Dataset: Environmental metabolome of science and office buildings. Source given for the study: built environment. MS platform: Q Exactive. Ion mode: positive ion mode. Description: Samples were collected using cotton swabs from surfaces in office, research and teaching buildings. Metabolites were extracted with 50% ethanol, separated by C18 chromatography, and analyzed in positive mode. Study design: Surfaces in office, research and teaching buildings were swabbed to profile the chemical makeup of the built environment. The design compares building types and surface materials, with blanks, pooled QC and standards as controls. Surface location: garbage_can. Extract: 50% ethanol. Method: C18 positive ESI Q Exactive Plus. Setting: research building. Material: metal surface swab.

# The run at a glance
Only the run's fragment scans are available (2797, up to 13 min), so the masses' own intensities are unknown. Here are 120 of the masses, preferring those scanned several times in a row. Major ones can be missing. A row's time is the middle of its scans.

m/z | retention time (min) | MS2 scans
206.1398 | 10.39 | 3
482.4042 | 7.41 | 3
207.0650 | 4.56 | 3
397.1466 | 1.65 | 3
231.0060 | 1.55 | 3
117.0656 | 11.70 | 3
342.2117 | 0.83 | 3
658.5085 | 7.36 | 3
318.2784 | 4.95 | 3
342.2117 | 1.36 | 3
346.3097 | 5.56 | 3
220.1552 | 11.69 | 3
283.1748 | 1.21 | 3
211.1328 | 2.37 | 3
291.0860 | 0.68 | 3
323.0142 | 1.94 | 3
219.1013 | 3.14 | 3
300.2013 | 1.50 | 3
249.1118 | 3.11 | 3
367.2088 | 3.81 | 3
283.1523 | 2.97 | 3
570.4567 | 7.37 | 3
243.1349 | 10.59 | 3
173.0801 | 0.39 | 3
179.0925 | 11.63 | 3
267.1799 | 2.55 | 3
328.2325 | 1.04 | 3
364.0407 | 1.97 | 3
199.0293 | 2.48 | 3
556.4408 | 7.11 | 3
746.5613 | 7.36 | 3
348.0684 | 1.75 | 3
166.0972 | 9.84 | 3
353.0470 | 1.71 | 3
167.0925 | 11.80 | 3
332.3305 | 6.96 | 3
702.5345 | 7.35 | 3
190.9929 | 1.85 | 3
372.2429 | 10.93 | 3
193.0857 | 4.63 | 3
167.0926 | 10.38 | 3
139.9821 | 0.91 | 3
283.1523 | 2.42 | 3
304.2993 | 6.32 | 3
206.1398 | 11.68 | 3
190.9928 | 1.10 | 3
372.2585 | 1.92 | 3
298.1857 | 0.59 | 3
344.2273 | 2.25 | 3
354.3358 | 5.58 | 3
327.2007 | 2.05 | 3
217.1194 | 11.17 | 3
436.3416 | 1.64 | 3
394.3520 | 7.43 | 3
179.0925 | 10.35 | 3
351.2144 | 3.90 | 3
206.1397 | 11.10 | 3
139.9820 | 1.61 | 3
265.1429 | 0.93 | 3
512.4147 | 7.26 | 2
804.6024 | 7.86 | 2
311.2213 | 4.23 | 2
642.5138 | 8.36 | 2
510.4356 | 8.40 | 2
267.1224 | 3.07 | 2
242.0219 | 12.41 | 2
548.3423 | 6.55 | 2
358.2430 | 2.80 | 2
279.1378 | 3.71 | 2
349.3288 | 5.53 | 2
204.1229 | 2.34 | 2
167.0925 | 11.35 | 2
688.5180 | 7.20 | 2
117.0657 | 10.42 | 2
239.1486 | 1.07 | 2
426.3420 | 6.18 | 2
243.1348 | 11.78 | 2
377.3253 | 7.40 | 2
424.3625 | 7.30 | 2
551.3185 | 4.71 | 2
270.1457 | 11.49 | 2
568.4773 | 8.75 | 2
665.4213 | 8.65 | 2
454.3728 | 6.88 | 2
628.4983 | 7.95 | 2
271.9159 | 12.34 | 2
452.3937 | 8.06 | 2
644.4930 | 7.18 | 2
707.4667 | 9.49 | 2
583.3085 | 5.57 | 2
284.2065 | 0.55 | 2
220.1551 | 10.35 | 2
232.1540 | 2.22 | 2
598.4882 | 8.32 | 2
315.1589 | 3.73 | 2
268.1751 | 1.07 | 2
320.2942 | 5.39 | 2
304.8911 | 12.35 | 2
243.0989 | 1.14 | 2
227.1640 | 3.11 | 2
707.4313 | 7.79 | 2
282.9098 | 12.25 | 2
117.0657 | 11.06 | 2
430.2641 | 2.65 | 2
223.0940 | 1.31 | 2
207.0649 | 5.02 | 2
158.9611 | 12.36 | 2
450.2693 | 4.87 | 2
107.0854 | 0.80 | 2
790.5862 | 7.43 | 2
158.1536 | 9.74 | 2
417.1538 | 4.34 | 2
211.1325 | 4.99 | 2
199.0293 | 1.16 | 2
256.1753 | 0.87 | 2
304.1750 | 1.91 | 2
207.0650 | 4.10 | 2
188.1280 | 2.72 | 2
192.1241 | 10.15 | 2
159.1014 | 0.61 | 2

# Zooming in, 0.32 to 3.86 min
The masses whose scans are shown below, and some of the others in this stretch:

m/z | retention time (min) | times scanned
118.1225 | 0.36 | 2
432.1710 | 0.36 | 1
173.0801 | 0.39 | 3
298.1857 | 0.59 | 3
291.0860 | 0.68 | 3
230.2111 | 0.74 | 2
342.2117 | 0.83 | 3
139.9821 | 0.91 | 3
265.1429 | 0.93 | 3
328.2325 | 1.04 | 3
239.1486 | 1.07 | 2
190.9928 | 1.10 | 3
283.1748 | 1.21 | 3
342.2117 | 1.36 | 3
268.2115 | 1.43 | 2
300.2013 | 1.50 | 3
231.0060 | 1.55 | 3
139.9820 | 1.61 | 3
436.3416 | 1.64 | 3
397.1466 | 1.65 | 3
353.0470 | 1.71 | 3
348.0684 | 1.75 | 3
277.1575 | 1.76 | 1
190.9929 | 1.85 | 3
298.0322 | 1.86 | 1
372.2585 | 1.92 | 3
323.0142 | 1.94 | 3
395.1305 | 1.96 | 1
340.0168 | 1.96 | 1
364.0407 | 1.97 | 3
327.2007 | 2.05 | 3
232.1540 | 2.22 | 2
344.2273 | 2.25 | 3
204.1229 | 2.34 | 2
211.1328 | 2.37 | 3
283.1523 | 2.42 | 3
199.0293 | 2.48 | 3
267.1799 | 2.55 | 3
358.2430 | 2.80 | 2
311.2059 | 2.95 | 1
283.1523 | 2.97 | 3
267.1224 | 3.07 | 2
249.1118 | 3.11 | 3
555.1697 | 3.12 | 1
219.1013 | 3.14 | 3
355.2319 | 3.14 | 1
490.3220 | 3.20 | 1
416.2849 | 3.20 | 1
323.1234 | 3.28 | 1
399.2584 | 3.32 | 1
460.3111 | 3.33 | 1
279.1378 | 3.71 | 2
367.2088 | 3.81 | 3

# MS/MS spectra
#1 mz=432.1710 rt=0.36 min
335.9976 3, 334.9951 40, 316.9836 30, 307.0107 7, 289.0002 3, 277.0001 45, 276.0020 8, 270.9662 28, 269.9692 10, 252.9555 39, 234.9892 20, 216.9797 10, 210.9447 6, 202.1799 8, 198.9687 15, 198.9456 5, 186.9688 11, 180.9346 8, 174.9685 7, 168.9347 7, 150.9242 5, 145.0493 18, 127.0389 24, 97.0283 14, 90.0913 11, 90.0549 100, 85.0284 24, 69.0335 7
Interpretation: Low-mass fragments fit 145.0493 C6H9O4+, 127.0389 C6H7O3+, 97.0283 C5H5O2+, 90.0913 C4H12NO+, 90.0549 C3H8NO2+, 85.0284 C4H5O2+, 69.0335 C4H5O+.

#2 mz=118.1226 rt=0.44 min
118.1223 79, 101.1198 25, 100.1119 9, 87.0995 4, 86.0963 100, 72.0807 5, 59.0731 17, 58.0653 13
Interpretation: Composition C6H16NO+; not identified further. Estimated probability 1.00.
Peaks: 58.0653 = C3H8N+ loss of C3H8O; 72.0807 = C4H10N+ loss of C2H6O; 86.0963 = C5H12N+ loss of CH4O; 100.1119 = C6H14N+ loss of H2O; 118.1223 = C6H16NO+ precursor

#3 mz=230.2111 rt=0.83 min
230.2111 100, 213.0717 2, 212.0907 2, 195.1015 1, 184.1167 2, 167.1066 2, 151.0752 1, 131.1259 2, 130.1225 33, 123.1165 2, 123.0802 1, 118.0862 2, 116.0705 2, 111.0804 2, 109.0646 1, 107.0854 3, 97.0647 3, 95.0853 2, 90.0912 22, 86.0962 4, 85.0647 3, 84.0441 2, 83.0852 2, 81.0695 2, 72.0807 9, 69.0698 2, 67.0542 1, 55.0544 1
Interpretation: Ion C13H28NO2+, likely [M+H]+ of C13H27NO2; structure open. Estimated probability 0.83.
Peaks: 67.0542 = C5H7+; 69.0698 = C5H9+ loss of C8H19NO2; 72.0807 = C4H10N+ loss of C9H18O2; 81.0695 = C6H9+; 83.0852 = C6H11+ loss of C7H17NO2; 84.0441 = C4H6NO+; 85.0647 = C5H9O+ loss of C8H19NO; 86.0962 = C5H12N+ loss of C8H16O2; 90.0912 = C4H12NO+ loss of C9H16O; 95.0853 = C7H11+; 97.0647 = C6H9O+; 107.0854 = C8H11+; 111.0804 = C7H11O+; 116.0705 = C5H10NO2+ loss of C8H18; 118.0862 = C5H12NO2+ loss of C8H16; 123.1165 = C9H15+; 130.1225 = C7H16NO+ loss of C6H12O; 230.2111 = C13H28NO2+ precursor

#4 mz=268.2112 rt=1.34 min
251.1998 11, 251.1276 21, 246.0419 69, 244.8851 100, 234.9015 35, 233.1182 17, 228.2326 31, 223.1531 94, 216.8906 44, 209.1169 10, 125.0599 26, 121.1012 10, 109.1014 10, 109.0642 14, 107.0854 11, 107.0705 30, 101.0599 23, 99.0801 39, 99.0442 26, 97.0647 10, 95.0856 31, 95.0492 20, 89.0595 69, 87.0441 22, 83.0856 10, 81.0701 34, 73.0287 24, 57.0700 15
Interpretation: Ion C12H30NO5+, likely [M+NH4]+ of C12H26O5; structure open. Estimated probability 0.74.
Peaks: 57.0700 = C4H9+; 73.0287 = C3H5O2+; 81.0701 = C6H9+; 83.0856 = C6H11+; 87.0441 = C4H7O2+; 89.0595 = C4H9O2+; 95.0492 = C6H7O+; 95.0856 = C7H11+; 97.0647 = C6H9O+; 99.0442 = C5H7O2+; 99.0801 = C6H11O+; 101.0599 = C5H9O2+; 107.0705 = C4H11O3+ loss of C8H19NO2; 107.0854 = C8H11+; 109.0642 = C7H9O+; 109.1014 = C8H13+; 121.1012 = C9H13+; 125.0599 = C7H9O2+; 223.1531 = C10H23O5+ loss of C2H7N

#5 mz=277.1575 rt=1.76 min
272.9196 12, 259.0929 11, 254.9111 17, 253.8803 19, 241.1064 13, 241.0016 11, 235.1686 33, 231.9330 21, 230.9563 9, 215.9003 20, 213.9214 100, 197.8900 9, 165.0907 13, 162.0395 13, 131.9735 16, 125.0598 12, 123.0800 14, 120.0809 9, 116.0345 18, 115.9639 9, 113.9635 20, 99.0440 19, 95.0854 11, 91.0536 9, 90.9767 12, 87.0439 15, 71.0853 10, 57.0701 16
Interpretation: Low-mass fragments fit 123.0800 C8H11O+, 116.0345 C4H6NO3+, 99.0440 C5H7O2+, 95.0854 C7H11+, 91.0536 C7H7+, 87.0439 C4H7O2+, 71.0853 C5H11+, 57.0701 C4H9+.

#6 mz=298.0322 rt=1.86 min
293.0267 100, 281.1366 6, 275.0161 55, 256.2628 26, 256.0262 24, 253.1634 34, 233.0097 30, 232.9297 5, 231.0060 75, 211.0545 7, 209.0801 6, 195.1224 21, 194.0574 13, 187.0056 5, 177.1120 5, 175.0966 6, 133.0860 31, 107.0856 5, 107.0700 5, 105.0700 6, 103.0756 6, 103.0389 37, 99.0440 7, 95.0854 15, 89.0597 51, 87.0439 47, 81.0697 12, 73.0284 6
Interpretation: Low-mass fragments fit 133.0860 C6H13O3+, 107.0700 C4H11O3+, 103.0756 C5H11O2+, 103.0389 C4H7O3+, 99.0440 C5H7O2+, 95.0854 C7H11+, 89.0597 C4H9O2+, 87.0439 C4H7O2+, 81.0697 C6H9+, 73.0284 C3H5O2+. Commonly read as 133.0860 (polyethylene glycol unit), 89.0597 (polyethylene glycol unit), though other structures fit.

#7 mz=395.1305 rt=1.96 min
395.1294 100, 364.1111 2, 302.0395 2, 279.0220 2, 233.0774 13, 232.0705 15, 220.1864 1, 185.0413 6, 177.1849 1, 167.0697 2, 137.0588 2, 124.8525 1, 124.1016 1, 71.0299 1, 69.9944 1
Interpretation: [M+Na]+ of C17H24O9; probably Syringin, COc1cc(C=CCO)cc(OC)c1OC1OC(CO)C(O)C(O)C1O or a near isomer. Estimated probability 0.87. Class: Organooxygen compounds.
Peaks: 137.0588 = C8H9O2+; 167.0697 = C9H11O3+; 185.0413 = C6H10NaO5+; 232.0705 = C11H13NaO4+•; 233.0774 = C11H14NaO4+ loss of C6H10O5; 364.1111 = C16H21NaO8+•; 395.1294 = C17H24NaO9+ precursor

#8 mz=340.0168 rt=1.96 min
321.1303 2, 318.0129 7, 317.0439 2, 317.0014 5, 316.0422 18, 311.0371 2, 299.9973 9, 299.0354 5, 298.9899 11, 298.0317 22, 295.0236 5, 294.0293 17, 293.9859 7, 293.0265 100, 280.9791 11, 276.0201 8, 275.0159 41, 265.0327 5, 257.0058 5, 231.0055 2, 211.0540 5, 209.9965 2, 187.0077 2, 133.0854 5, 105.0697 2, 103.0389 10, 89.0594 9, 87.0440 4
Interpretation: Low-mass fragments fit 103.0389 C4H7O3+, 89.0594 C4H9O2+.

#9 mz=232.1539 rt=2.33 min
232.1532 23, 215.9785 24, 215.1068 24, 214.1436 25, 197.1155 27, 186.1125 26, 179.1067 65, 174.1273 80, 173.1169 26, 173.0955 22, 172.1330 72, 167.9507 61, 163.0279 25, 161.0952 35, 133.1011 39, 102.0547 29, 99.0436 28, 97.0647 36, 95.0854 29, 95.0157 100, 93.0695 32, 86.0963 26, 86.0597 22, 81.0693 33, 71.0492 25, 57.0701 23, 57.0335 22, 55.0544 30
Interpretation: Ion formula probably C11H22NO4+. Estimated probability 0.83.
Peaks: 55.0544 = C4H7+ loss of C7H15NO4; 57.0335 = C3H5O+ loss of C8H17NO3; 57.0701 = C4H9+ loss of C7H13NO4; 71.0492 = C4H7O+ loss of C7H15NO3; 81.0693 = C6H9+ loss of C5H13NO4; 93.0695 = C7H9+; 95.0854 = C7H11+ loss of C4H11NO4; 97.0647 = C6H9O+ loss of C5H13NO3; 99.0436 = C5H7O2+ loss of C6H15NO2; 133.1011 = C10H13+; 161.0952 = C11H13O+; 172.1330 = C9H18NO2+ loss of C2H4O2; 173.1169 = C9H17O3+ loss of C2H5NO; 179.1067 = C11H15O2+ loss of 2 H2O + NH3; 186.1125 = C9H16NO3+ loss of C2H6O; 214.1436 = C11H20NO3+ loss of H2O; 232.1532 = C11H22NO4+ precursor

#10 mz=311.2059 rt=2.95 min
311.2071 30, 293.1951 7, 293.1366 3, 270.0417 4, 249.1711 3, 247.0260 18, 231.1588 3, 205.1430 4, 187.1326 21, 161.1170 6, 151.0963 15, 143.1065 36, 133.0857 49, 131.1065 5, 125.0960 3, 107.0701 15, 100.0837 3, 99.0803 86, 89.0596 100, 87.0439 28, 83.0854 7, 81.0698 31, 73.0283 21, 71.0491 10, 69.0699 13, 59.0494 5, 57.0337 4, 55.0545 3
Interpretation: Ion C14H31O7+, likely [M+H]+ of C14H30O7; structure open. Estimated probability 0.98.
Peaks: 59.0494 = C3H7O+; 69.0699 = C5H9+; 71.0491 = C4H7O+; 73.0283 = C3H5O2+; 81.0698 = C6H9+; 83.0854 = C6H11+; 87.0439 = C4H7O2+; 89.0596 = C4H9O2+; 99.0803 = C6H11O+; 107.0701 = C4H11O3+; 131.1065 = C7H15O2+ loss of C7H16O5; 133.0857 = C6H13O3+ loss of C8H18O4; 143.1065 = C8H15O2+; 151.0963 = C6H15O4+ loss of C8H16O3; 161.1170 = C8H17O3+ loss of C6H14O4; 205.1430 = C10H21O4+ loss of C4H10O3; 293.1951 = C14H29O6+ loss of H2O; 311.2071 = C14H31O7+ precursor
Candidates for C14H30O7 [M+H]+, with the chance of each: 0.16 CCC(CO)(COCCO)COCCOCCOCCO (in silico); 0.07 CCC(CO)(CO)COCCOCCOCCOCCO; 0.77 something else

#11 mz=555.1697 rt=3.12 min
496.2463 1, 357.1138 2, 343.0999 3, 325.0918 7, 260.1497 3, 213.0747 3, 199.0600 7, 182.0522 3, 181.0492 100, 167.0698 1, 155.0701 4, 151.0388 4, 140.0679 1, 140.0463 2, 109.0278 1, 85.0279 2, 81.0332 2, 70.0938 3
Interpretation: Ion C25H31O14+, likely [M+H]+ of C25H30O14; structure open. Estimated probability 0.93. Class: Tannins.
Peaks: 151.0388 = C8H7O3+; 181.0492 = C9H9O4+; 199.0600 = C9H11O5+; 325.0918 = C15H17O8+

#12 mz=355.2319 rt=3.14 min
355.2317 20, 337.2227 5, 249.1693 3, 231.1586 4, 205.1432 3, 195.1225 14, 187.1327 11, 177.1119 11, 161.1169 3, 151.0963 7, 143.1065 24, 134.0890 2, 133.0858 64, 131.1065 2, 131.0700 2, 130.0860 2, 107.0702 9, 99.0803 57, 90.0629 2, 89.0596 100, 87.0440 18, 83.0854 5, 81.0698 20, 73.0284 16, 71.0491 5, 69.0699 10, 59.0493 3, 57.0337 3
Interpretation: Ion C16H35O8+, likely [M+H]+ of C16H34O8; structure open. Estimated probability 0.98. Class: Organooxygen compounds.
Peaks: 69.0699 = C5H9+; 71.0491 = C4H7O+; 73.0284 = C3H5O2+; 81.0698 = C6H9+; 83.0854 = C6H11+; 87.0440 = C4H7O2+; 89.0596 = C4H9O2+; 99.0803 = C6H11O+; 107.0702 = C4H11O3+; 133.0858 = C6H13O3+; 143.1065 = C8H15O2+; 151.0963 = C6H15O4+; 177.1119 = C8H17O4+ loss of C8H18O4; 187.1327 = C10H19O3+; 195.1225 = C8H19O5+ loss of C8H16O3; 337.2227 = C16H33O7+ loss of H2O; 355.2317 = C16H35O8+ precursor
Candidates for C16H34O8 [M+H]+, with the chance of each: 0.15 CCC(CO)(COCCOCCO)COCCOCCOCCO (in silico); 0.85 something else

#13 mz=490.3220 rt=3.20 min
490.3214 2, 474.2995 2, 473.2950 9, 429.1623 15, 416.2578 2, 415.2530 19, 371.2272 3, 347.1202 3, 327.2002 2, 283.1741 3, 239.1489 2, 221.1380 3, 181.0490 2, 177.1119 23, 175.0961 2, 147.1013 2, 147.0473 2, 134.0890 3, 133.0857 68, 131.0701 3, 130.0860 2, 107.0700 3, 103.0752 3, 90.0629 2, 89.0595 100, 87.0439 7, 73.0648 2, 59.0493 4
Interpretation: Ion C21H48NO11+, likely [M+NH4]+ of C21H44O11; structure open. Estimated probability 0.95. Class: Organooxygen compounds.
Peaks: 59.0493 = C3H7O+; 87.0439 = C4H7O2+; 89.0595 = C4H9O2+; 133.0857 = C6H13O3+; 177.1119 = C8H17O4+; 415.2530 = C18H39O10+ loss of C3H9NO; 473.2950 = C21H45O11+ loss of NH3; 490.3214 = C21H48NO11+ precursor

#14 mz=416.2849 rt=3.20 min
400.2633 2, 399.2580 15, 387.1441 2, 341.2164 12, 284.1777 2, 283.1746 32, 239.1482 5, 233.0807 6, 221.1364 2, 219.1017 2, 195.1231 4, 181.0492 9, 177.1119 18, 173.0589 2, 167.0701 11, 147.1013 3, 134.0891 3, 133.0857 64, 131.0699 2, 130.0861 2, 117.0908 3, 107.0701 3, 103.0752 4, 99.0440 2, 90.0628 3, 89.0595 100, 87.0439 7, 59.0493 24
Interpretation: Ion C18H42NO9+, likely [M+NH4]+ of C18H38O9; structure open. Estimated probability 0.96. Class: Organooxygen compounds.
Peaks: 59.0493 = C3H7O+; 87.0439 = C4H7O2+; 89.0595 = C4H9O2+; 103.0752 = C5H11O2+; 133.0857 = C6H13O3+; 167.0701 = C9H11O3+; 177.1119 = C8H17O4+; 181.0492 = C9H9O4+; 239.1482 = C10H23O6+ loss of C8H19NO3; 283.1746 = C12H27O7+ loss of C6H15NO2; 341.2164 = C15H33O8+ loss of C3H9NO; 399.2580 = C18H39O9+ loss of NH3
Candidates for C18H38O9 [M+NH4]+, with the chance of each: 0.13 CC(O)COC(C)COCCOCCOCCOCCOCCOCCO (in silico); 0.05 COCCOCCOCCOCCOCCOCCOCCOCCCO; 0.05 COCCOCCOCCOCCOCCOCCOCCOCCOC; 0.03 CC(CO)OCC(C)OCCOCCOCCOCCOCCOCCO (in silico); 0.74 something else

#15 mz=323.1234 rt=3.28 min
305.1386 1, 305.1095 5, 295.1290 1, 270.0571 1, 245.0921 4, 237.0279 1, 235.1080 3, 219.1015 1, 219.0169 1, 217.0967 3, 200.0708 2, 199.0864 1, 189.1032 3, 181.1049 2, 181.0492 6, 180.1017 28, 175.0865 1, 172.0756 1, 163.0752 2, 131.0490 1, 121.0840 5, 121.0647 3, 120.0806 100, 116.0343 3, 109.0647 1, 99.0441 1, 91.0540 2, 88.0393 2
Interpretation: [M+H]+ of C15H18N2O6; a weak lead is COC(=O)C(Cc1ccccc1)NC(=O)C(CC(=O)O)NC=O or something close to it. Estimated probability 0.65. Class: Carboxylic acids and derivatives.
Peaks: 120.0806 = C8H10N+; 180.1017 = C10H14NO2+ loss of C5H5NO4; 181.0492 = C9H9O4+ loss of C6H10N2O2; 245.0921 = C13H13N2O3+ loss of C2H6O3

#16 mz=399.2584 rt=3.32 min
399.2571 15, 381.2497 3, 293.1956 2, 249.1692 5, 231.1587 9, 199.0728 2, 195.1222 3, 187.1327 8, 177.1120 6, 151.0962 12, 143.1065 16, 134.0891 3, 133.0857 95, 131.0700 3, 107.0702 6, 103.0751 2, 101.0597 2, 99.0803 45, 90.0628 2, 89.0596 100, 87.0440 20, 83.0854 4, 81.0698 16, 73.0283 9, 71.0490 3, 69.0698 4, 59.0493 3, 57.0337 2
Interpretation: Ion C18H39O9+, likely [M+H]+ of C18H38O9; structure open. Estimated probability 0.99. Class: Organooxygen compounds.
Peaks: 73.0283 = C3H5O2+; 81.0698 = C6H9+; 87.0440 = C4H7O2+; 89.0596 = C4H9O2+; 99.0803 = C6H11O+; 107.0702 = C4H11O3+; 133.0857 = C6H13O3+; 143.1065 = C8H15O2+; 151.0962 = C6H15O4+; 177.1120 = C8H17O4+; 187.1327 = C10H19O3+; 249.1692 = C12H25O5+ loss of C6H14O4; 399.2571 = C18H39O9+ precursor
Candidates for C18H38O9 [M+H]+, with the chance of each: 0.08 CCC(CO)(COCCOCCOCCO)COCCOCCOCCO (in silico); 0.05 CCC(COCCOCCO)(COCCOCCO)COCCOCCO; 0.87 something else

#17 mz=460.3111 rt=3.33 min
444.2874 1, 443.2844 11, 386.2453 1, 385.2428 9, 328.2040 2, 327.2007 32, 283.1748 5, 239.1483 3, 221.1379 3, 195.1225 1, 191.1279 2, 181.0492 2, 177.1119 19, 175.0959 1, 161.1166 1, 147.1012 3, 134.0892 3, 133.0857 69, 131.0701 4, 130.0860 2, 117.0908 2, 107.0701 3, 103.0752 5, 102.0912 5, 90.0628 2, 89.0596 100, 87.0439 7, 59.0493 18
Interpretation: Ion C20H46NO10+, likely [M+NH4]+ of C20H42O10; structure open. Estimated probability 0.98. Class: Organooxygen compounds.
Peaks: 59.0493 = C3H7O+; 87.0439 = C4H7O2+; 89.0596 = C4H9O2+; 103.0752 = C5H11O2+; 133.0857 = C6H13O3+; 177.1119 = C8H17O4+; 283.1748 = C12H27O7+ loss of C8H19NO3; 327.2007 = C14H31O8+ loss of C6H15NO2; 385.2428 = C17H37O9+ loss of C3H9NO; 443.2844 = C20H43O10+ loss of NH3
Candidates for C20H42O10 [M+NH4]+, with the chance of each: 0.09 CC(O)COC(C)COCCOCCOCCOCCOCCOCCOCCO (in silico); 0.06 CC(CO)OCC(C)OCCOCCOCCOCCOCCOCCOCCO (in silico); 0.85 something else

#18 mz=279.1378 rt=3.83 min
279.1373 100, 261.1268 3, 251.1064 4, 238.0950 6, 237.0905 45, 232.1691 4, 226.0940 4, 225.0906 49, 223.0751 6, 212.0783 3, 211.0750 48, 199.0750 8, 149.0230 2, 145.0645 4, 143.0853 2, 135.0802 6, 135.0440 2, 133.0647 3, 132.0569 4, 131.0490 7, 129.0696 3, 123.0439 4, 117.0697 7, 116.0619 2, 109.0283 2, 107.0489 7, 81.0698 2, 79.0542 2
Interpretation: Composition C19H19O2+; not identified further. Estimated probability 0.99.
Peaks: 81.0698 = C6H9+ loss of C13H10O2; 107.0489 = C7H7O+ loss of C12H12O; 109.0283 = C6H5O2+ loss of C13H14; 117.0697 = C9H9+ loss of C10H10O2; 123.0439 = C7H7O2+ loss of C12H12; 129.0696 = C10H9+ loss of C9H10O2; 131.0490 = C9H7O+ loss of C10H12O; 133.0647 = C9H9O+ loss of C10H10O; 135.0802 = C9H11O+ loss of C10H8O; 145.0645 = C10H9O+ loss of C9H10O; 199.0750 = C13H11O2+ loss of C6H8; 211.0750 = C14H11O2+ loss of C5H8; 223.0751 = C15H11O2+ loss of C4H8; 225.0906 = C15H13O2+ loss of C4H6; 237.0905 = C16H13O2+ loss of C3H6; 251.1064 = C17H15O2+ loss of C2H4; 261.1268 = C19H17O+ loss of H2O; 279.1373 = C19H19O2+ precursor

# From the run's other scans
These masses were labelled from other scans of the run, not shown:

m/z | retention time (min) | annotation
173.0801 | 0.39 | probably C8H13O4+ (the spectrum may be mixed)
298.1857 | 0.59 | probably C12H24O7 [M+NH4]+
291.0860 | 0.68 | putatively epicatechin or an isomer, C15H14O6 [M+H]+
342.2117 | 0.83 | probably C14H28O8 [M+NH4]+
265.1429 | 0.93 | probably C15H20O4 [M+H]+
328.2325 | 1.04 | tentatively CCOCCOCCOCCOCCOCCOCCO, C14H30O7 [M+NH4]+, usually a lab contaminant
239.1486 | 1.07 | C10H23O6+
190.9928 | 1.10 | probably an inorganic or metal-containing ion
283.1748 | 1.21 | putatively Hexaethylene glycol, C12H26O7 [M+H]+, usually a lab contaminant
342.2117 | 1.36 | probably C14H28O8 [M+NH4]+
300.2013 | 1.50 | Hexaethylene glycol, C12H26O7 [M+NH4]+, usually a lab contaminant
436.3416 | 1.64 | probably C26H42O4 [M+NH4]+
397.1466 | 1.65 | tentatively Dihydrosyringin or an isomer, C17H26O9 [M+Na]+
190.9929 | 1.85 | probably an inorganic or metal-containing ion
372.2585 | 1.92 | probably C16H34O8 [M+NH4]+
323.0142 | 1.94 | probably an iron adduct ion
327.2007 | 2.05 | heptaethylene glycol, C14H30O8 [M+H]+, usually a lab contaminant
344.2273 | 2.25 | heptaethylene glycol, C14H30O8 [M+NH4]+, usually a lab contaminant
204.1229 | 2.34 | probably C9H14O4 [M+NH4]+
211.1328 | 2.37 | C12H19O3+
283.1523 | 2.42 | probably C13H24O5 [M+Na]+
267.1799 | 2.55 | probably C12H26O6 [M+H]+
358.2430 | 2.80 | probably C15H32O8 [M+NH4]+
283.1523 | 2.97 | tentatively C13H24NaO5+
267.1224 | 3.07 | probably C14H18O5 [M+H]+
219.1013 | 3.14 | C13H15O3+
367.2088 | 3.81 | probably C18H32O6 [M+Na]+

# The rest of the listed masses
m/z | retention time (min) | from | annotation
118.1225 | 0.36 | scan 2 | C6H16NO+
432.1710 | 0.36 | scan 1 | unlabelled
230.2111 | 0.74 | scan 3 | probably C13H27NO2 [M+H]+
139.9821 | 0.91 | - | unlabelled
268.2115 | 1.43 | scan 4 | probably C12H26O5 [M+NH4]+
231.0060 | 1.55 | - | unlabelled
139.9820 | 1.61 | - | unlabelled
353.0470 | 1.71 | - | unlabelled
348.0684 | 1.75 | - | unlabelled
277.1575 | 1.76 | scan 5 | unlabelled
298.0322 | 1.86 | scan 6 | unlabelled
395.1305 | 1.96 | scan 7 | likely Syringin or an isomer, C17H24O9 [M+Na]+
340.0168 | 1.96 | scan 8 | unlabelled
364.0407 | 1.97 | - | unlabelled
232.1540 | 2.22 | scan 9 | tentatively C11H22NO4+
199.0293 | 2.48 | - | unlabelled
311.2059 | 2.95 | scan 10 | probably C14H30O7 [M+H]+
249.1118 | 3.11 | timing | probably [M+H-H2O]+ of the molecule that gives 267.1224 (C14H18O5)
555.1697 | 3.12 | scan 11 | probably C25H30O14 [M+H]+
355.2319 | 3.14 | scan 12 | probably C16H34O8 [M+H]+
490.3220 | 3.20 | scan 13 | probably C21H44O11 [M+NH4]+
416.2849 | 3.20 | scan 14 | probably C18H38O9 [M+NH4]+, in a PEG-type series, so probably a contaminant
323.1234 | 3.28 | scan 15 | tentatively COC(=O)C(Cc1ccccc1)NC(=O)C(CC(=O)O)NC=O or an isomer, C15H18N2O6 [M+H]+
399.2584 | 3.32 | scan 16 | probably C18H38O9 [M+H]+
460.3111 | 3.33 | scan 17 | probably C20H42O10 [M+NH4]+, in a PEG-type series, so probably a contaminant
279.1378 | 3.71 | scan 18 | C19H19O2+

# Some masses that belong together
- At 3.07 min, 2 masses probably come from one molecule, C14H18O5: 267.1224 [M+H]+ and 249.1118 [M+H-H2O]+.